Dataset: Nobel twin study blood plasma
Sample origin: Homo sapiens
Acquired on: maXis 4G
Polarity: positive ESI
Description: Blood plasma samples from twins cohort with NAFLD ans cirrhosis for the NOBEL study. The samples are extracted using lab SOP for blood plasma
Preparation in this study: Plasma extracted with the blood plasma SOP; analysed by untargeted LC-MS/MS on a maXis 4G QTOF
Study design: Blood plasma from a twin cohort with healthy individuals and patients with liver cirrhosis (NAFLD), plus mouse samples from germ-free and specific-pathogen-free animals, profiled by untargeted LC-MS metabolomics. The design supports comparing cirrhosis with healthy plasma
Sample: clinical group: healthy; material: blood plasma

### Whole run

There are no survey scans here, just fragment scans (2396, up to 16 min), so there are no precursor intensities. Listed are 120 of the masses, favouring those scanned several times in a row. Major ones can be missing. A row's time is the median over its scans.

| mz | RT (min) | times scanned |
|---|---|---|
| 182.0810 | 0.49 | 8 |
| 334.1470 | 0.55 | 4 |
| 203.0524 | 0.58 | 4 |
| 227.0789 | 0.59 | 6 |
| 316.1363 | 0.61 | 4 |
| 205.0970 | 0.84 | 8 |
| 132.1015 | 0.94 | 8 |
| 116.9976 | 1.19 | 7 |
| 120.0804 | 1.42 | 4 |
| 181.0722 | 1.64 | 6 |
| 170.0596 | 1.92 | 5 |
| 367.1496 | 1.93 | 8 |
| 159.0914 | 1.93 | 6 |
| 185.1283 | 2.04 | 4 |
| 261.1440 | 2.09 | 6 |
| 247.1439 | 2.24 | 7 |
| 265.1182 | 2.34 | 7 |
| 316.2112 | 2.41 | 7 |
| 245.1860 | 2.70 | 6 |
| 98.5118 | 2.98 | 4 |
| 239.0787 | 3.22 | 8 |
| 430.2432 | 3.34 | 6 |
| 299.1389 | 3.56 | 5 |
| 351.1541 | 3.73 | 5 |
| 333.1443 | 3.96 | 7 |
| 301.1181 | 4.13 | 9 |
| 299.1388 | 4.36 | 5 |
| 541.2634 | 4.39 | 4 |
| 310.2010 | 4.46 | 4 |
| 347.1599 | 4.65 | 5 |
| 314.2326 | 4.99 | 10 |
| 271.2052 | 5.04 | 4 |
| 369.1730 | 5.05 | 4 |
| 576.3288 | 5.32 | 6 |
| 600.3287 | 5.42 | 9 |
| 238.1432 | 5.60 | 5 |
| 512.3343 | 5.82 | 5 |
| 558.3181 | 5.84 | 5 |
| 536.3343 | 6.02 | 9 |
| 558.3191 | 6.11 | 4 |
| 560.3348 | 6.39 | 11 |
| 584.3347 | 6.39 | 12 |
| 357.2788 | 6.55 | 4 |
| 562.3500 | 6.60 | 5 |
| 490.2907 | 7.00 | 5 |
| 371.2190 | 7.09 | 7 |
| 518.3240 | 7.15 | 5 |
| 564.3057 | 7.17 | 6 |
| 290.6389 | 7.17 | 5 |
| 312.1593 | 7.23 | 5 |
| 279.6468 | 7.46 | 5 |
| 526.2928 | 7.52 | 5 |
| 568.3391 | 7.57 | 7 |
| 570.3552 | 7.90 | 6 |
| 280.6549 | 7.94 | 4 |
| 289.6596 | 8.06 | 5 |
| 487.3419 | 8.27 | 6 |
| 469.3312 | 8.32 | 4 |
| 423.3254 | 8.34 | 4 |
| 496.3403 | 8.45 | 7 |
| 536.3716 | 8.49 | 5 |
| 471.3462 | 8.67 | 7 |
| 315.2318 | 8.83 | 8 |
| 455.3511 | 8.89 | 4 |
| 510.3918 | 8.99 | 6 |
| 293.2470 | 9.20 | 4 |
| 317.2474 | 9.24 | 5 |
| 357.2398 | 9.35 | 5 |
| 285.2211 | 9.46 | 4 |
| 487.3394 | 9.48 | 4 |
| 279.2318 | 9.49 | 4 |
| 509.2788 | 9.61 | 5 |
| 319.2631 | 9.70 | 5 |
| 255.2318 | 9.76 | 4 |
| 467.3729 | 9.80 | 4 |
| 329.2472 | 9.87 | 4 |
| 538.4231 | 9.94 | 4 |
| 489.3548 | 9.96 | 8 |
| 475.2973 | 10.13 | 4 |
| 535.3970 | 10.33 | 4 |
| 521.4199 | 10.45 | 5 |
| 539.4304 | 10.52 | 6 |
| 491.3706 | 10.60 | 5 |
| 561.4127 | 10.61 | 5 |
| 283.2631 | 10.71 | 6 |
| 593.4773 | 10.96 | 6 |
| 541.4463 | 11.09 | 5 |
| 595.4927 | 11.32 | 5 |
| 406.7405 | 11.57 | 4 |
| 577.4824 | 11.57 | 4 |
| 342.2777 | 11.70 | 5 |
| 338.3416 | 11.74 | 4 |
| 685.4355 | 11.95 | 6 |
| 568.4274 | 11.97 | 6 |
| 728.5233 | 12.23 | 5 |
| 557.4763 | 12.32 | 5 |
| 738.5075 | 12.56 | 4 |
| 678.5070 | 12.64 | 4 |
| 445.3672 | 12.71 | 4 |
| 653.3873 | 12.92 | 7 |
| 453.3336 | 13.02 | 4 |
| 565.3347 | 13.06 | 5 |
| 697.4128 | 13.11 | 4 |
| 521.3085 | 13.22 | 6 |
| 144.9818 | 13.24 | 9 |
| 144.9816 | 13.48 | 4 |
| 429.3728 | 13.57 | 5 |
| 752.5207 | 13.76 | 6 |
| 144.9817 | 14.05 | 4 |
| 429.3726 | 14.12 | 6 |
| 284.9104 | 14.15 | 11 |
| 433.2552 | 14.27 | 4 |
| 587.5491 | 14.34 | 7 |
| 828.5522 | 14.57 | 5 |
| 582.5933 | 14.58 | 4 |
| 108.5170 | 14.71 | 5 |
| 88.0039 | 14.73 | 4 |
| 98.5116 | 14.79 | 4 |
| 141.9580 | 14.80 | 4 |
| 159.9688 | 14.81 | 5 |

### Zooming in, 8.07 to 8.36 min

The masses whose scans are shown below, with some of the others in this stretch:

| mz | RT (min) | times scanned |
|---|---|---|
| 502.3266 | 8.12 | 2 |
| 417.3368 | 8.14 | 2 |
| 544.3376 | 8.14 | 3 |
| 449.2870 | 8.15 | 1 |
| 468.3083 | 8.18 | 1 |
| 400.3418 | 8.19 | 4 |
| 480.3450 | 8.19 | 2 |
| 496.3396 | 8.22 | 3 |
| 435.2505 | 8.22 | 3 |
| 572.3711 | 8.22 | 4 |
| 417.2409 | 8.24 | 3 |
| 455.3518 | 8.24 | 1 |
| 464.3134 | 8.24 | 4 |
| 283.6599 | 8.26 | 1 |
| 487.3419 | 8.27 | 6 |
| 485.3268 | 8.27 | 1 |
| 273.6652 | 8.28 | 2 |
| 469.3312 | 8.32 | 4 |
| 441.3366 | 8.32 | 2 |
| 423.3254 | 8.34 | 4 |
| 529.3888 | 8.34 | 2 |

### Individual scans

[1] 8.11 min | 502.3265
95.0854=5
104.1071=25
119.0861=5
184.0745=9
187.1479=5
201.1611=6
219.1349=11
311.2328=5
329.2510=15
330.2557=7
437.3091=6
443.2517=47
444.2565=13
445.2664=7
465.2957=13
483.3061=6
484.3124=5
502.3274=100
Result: Likely formula C24H50NO6P ([M+Na]+, ion C24H50NNaO6P+). (p = 0.91). Likely class: Glycerophospholipids.
Peaks: m/z 95.0854 C7H11+; m/z 104.1071 C5H14NO+; m/z 119.0861 C9H11+; m/z 187.1479 C14H19+; m/z 311.2328 C15H36O4P+; m/z 443.2517 C21H41NaO6P+ (C3H9N lost); m/z 445.2664 C21H43NaO6P+ (C3H7N lost); m/z 502.3274 precursor

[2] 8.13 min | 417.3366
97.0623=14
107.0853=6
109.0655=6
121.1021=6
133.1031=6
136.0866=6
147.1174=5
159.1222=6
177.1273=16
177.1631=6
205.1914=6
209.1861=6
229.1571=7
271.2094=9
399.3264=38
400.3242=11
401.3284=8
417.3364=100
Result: Likely formula C27H44O3 ([M+H]+, ion C27H45O3+).

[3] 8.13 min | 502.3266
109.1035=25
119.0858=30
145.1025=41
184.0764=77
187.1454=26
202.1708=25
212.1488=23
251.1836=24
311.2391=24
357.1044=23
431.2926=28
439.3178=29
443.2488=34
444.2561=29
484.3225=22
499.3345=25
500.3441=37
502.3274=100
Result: Ion formula C24H50NNaO6P+; adduct and structure open. This scan alone may not settle the call.

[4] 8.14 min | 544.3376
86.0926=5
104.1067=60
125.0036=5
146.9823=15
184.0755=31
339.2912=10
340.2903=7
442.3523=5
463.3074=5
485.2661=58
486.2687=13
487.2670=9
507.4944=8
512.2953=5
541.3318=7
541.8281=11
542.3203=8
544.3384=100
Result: Tentatively the lipid LPC 18:1 (C26H52NO7P, [M+Na]+). This scan alone may not settle the call. (p = 0.69).
Peaks: m/z 104.1067 C5H14NO+; m/z 146.9823 C2H5NaO4P+; m/z 184.0755 C12H10NO+; m/z 339.2912 C24H37N+•; m/z 544.3384 precursor

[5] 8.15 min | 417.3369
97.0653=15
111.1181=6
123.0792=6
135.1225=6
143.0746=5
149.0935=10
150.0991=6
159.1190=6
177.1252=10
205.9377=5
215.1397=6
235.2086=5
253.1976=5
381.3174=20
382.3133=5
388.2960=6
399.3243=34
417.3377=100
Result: Formula: undetermined. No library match.

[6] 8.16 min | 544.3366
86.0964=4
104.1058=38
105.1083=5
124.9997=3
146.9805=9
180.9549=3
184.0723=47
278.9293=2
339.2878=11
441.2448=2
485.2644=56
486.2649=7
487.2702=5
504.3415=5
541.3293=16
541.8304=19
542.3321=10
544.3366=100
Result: Tentatively the lipid LPC 18:1 (C26H52NO7P, [M+Na]+). This scan alone may not settle the call. (p = 0.69).
Peaks: m/z 86.0964 C5H12N+; m/z 104.1058 C5H14NO+; m/z 146.9805 C2H5NaO4P+; m/z 339.2878 C21H39O3+; m/z 485.2644 C23H43NaO7P+ (C3H9N lost)

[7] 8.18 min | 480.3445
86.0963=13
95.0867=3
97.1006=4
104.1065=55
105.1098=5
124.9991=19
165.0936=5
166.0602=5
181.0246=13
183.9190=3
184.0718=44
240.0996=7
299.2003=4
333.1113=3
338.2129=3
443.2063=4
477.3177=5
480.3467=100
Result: Comes out with scan 1, and the two masses fit one molecule, C24H50NO6P, as [M+Na]+ there and [M+H]+ here. Going by this scan only: Fragments with one fitting formula: 104.1065 C5H14NO+, 97.1006 C7H13+, 86.0963 C5H12N+. Often a marker: 104.1065 (choline); isomers are possible. Formula: undetermined. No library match.

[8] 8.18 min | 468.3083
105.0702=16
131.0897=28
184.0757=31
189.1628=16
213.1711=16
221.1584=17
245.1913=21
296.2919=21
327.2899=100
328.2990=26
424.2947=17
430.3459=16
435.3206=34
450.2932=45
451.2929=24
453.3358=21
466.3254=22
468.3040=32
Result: Best ion formula, uncertain: C22H47NO7P+.

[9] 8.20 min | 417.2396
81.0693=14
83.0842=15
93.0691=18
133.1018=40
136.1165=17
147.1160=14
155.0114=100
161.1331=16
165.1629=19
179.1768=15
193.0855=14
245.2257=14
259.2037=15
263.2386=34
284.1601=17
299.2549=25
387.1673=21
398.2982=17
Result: Best ion formula, uncertain: C21H38O6P+.

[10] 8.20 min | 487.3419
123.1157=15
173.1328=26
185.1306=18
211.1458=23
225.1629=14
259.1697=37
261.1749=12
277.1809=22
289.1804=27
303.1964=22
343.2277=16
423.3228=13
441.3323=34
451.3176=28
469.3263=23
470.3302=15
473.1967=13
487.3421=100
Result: Ion formula C30H47O5+; adduct and structure open.

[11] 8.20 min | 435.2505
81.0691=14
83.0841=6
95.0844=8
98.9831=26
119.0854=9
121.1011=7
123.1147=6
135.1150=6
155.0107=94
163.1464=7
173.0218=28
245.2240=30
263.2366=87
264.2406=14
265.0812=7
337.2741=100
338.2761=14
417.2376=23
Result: Tentatively the lipid LPA 18:2 (C21H39O7P, [M+H]+). (p = 0.55).
Peaks: m/z 81.0691 C6H9+; m/z 95.0844 C7H11+; m/z 98.9831 H4O4P+; m/z 119.0854 C9H11+; m/z 121.1011 C9H13+; m/z 155.0107 C3H8O5P+; m/z 263.2366 C18H31O+; m/z 337.2741 C21H37O3+ (H3PO4 lost); m/z 417.2376 C21H38O6P+ (H2O lost)

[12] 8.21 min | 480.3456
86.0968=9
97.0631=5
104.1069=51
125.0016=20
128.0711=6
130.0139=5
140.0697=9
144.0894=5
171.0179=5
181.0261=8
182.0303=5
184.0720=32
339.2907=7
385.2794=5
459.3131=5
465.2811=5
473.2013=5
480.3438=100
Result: Comes out with scan 1, and together they fit one molecule, C24H50NO6P, as [M+Na]+ there and [M+H]+ here. Tentatively the lipid LPC O-16:1 (C24H50NO6P, [M+H]+). (p = 0.58).
Peaks: m/z 86.0968 C5H12N+; m/z 104.1069 C5H14NO+; m/z 128.0711 C6H10NO2+; m/z 140.0697 C7H10NO2+; m/z 181.0261 C5H10O5P+; m/z 184.0720 C5H15NO4P+; m/z 480.3438 precursor

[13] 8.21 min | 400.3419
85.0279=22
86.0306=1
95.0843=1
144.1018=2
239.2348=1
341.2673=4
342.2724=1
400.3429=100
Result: [M+H]+ of CAR 16:0, C23H45NO4 (rule-based lipid annotation).
Peaks: m/z 85.0279 C4H5O2+; m/z 95.0843 C7H11+; m/z 144.1018 C7H14NO2+; m/z 341.2673 C20H37O4+ (C3H9N lost); m/z 400.3429 precursor

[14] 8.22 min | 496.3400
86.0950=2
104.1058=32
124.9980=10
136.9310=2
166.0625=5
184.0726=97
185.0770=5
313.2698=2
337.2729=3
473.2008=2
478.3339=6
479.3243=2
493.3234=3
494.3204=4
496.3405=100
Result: Fragments are those of a lysophosphatidylcholine. Mass fits LPC 16:0, C24H50NO7P, as [M+H]+.
Peaks: m/z 104.1058 C5H14NO+; m/z 166.0625 C5H13NO3P+; m/z 184.0726 C5H15NO4P+; m/z 496.3405 precursor

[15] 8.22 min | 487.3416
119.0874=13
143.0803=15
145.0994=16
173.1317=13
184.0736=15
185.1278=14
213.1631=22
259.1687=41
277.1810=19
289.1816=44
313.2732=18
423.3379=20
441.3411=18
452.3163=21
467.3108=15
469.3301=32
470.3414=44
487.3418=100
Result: Losses from the precursor: H2O to 469.3301. Fragments with one fitting formula: 173.1317 C13H17+. Formula: undetermined. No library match.

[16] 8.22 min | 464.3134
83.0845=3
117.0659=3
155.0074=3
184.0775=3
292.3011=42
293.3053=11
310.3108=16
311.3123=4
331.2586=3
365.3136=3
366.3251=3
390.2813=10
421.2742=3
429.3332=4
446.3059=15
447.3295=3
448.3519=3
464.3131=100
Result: Ion formula C23H47NO6P+; adduct and structure open.

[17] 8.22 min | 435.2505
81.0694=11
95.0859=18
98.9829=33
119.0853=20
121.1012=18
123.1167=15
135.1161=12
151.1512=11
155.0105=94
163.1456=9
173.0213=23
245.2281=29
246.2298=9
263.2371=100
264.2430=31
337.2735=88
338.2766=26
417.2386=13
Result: Tentatively the lipid LPA 18:2 (C21H39O7P, [M+H]+). (p = 0.56).
Peaks: m/z 81.0694 C6H9+; m/z 95.0859 C7H11+; m/z 98.9829 H4O4P+; m/z 119.0853 C9H11+; m/z 121.1012 C9H13+; m/z 123.1167 C9H15+; m/z 135.1161 C10H15+; m/z 155.0105 C3H8O5P+; m/z 173.0213 C3H10O6P+; m/z 263.2371 C18H31O+; m/z 337.2735 C21H37O3+ (H3PO4 lost); m/z 417.2386 C21H38O6P+ (H2O lost)

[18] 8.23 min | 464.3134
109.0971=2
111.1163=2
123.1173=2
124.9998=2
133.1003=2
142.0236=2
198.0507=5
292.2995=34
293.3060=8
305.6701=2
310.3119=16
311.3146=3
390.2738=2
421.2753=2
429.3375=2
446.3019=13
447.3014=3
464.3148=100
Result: Tentatively the lipid LPE O-18:2 (C23H46NO6P, [M+H]+). This scan alone may not settle the call. (p = 0.54).
Peaks: m/z 111.1163 C8H15+; m/z 123.1173 C9H15+; m/z 124.9998 C2H6O4P+; m/z 133.1003 C10H13+; m/z 292.2995 C20H38N+; m/z 446.3019 C23H45NO5P+ (H2O lost); m/z 464.3148 precursor

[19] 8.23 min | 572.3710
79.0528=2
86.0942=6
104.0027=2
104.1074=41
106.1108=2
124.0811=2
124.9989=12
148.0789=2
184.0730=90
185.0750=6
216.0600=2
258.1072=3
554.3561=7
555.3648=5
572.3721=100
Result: [M+H]+ of LPC 22:4, C30H54NO7P (rule-based lipid annotation). The chain is known only by its carbons and double bonds.
Peaks: m/z 104.1074 C5H14NO+; m/z 124.9989 C2H6O4P+; m/z 184.0730 C5H15NO4P+; m/z 572.3721 precursor

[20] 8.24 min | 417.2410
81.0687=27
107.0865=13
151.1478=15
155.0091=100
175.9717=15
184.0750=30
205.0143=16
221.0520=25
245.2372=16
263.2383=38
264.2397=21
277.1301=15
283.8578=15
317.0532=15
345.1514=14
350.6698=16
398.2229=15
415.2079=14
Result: Best ion formula, uncertain: C21H38O6P+. This scan alone may not settle the call.

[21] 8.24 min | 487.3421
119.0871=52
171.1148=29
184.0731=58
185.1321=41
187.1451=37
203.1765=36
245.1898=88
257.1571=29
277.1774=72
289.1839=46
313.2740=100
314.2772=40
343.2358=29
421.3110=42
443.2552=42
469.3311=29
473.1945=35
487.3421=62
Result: Losses from the precursor: H2O to 469.3311. Formula: undetermined. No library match.

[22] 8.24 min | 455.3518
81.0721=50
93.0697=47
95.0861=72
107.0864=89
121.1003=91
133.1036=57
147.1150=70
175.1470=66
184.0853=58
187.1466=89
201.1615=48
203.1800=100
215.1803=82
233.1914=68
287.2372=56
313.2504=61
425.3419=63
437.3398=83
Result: Ion formula C30H47O3+; adduct and structure open.

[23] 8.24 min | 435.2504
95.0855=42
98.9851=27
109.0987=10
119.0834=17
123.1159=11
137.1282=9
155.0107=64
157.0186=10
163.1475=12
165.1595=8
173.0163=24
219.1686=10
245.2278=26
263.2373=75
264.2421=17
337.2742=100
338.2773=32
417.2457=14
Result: Ion formula C21H40O7P+; adduct and structure open. This scan alone may not settle the call.

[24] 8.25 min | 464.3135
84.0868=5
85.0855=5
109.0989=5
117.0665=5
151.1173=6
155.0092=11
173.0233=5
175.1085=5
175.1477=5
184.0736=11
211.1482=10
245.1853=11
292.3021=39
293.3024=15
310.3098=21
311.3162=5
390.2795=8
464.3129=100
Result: Ion formula C23H47NO6P+; adduct and structure open.

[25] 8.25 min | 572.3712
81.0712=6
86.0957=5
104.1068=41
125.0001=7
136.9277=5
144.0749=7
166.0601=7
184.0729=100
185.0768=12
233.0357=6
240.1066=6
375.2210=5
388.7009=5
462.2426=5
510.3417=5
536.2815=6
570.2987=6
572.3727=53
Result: [M+H]+ of LPC 22:4, C30H54NO7P (rule-based lipid annotation).
Peaks: m/z 86.0957 C5H12N+; m/z 104.1068 C5H14NO+; m/z 125.0001 C2H6O4P+; m/z 184.0729 C5H15NO4P+; m/z 233.0357 C12H10O3P+; m/z 572.3727 precursor

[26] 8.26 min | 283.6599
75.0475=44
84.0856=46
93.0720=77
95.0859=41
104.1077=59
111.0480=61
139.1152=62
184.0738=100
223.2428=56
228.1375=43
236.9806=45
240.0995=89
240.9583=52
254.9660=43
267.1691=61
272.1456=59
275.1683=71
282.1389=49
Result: Formula: undetermined. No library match.

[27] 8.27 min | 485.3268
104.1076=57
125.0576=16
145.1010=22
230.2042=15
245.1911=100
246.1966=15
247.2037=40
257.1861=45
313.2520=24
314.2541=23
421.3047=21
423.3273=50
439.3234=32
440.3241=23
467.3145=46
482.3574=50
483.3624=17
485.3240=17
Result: Best ion formula, uncertain: C30H45O5+.

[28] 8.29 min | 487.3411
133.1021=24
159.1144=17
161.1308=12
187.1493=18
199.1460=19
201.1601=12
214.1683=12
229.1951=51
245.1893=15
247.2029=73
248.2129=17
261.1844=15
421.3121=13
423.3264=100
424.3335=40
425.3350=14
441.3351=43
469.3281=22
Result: Ion formula C30H47O5+; adduct and structure open. This ion alone may not settle the call.

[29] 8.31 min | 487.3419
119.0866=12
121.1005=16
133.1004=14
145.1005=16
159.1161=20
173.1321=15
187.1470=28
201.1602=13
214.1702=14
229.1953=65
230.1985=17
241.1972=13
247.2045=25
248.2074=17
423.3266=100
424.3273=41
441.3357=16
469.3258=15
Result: Likely formula C30H46O5 ([M+H]+, ion C30H47O5+).

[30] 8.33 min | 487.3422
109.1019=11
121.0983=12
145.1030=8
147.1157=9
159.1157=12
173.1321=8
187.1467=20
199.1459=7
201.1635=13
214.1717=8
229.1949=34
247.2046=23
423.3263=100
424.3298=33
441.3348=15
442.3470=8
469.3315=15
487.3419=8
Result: Likely formula C30H46O5 ([M+H]+, ion C30H47O5+).

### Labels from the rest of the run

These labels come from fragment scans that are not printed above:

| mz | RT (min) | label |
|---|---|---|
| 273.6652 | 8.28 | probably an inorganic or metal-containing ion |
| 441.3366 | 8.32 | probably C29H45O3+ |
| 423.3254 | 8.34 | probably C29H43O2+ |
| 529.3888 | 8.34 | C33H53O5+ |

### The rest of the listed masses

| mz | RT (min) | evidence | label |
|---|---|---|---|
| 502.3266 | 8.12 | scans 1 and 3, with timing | probably [M+Na]+ of the molecule that gives 480.3450 (tentatively LPC O-16:1) |
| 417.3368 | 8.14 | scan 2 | probably C27H44O3 [M+H]+ |
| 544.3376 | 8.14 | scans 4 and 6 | tentatively LPC 18:1, C26H52NO7P [M+Na]+ |
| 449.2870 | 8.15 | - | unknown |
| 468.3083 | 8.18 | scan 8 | tentatively C22H47NO7P+ |
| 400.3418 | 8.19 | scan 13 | CAR 16:0, C23H45NO4 [M+H]+ |
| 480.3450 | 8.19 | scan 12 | tentatively LPC O-16:1, C24H50NO6P [M+H]+ |
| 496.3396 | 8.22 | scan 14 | LPC 16:0, C24H50NO7P [M+H]+ |
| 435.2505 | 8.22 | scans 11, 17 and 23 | tentatively LPA 18:2, C21H39O7P [M+H]+ |
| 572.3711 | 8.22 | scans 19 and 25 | LPC 22:4, C30H54NO7P [M+H]+ |
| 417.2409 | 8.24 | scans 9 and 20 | tentatively C21H38O6P+ |
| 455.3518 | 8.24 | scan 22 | probably C30H47O3+ |
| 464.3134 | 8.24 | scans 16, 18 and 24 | tentatively LPE O-18:2, C23H46NO6P [M+H]+ |
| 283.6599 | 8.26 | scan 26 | unknown |
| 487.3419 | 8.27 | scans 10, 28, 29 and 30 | probably C30H46O5 [M+H]+ |
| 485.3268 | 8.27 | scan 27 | tentatively C30H45O5+ |
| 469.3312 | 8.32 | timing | probably [M+H-H2O]+ of the molecule that gives 487.3419 (C30H46O5) |

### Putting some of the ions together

- At 8.19 min, 2 masses probably come from one molecule, tentatively LPC O-16:1 (C24H50NO6P): 480.3450 [M+H]+ and 502.3266 [M+Na]+.
- At 8.27 min, 2 masses probably come from one molecule, C30H46O5: 487.3419 [M+H]+ and 469.3312 [M+H-H2O]+.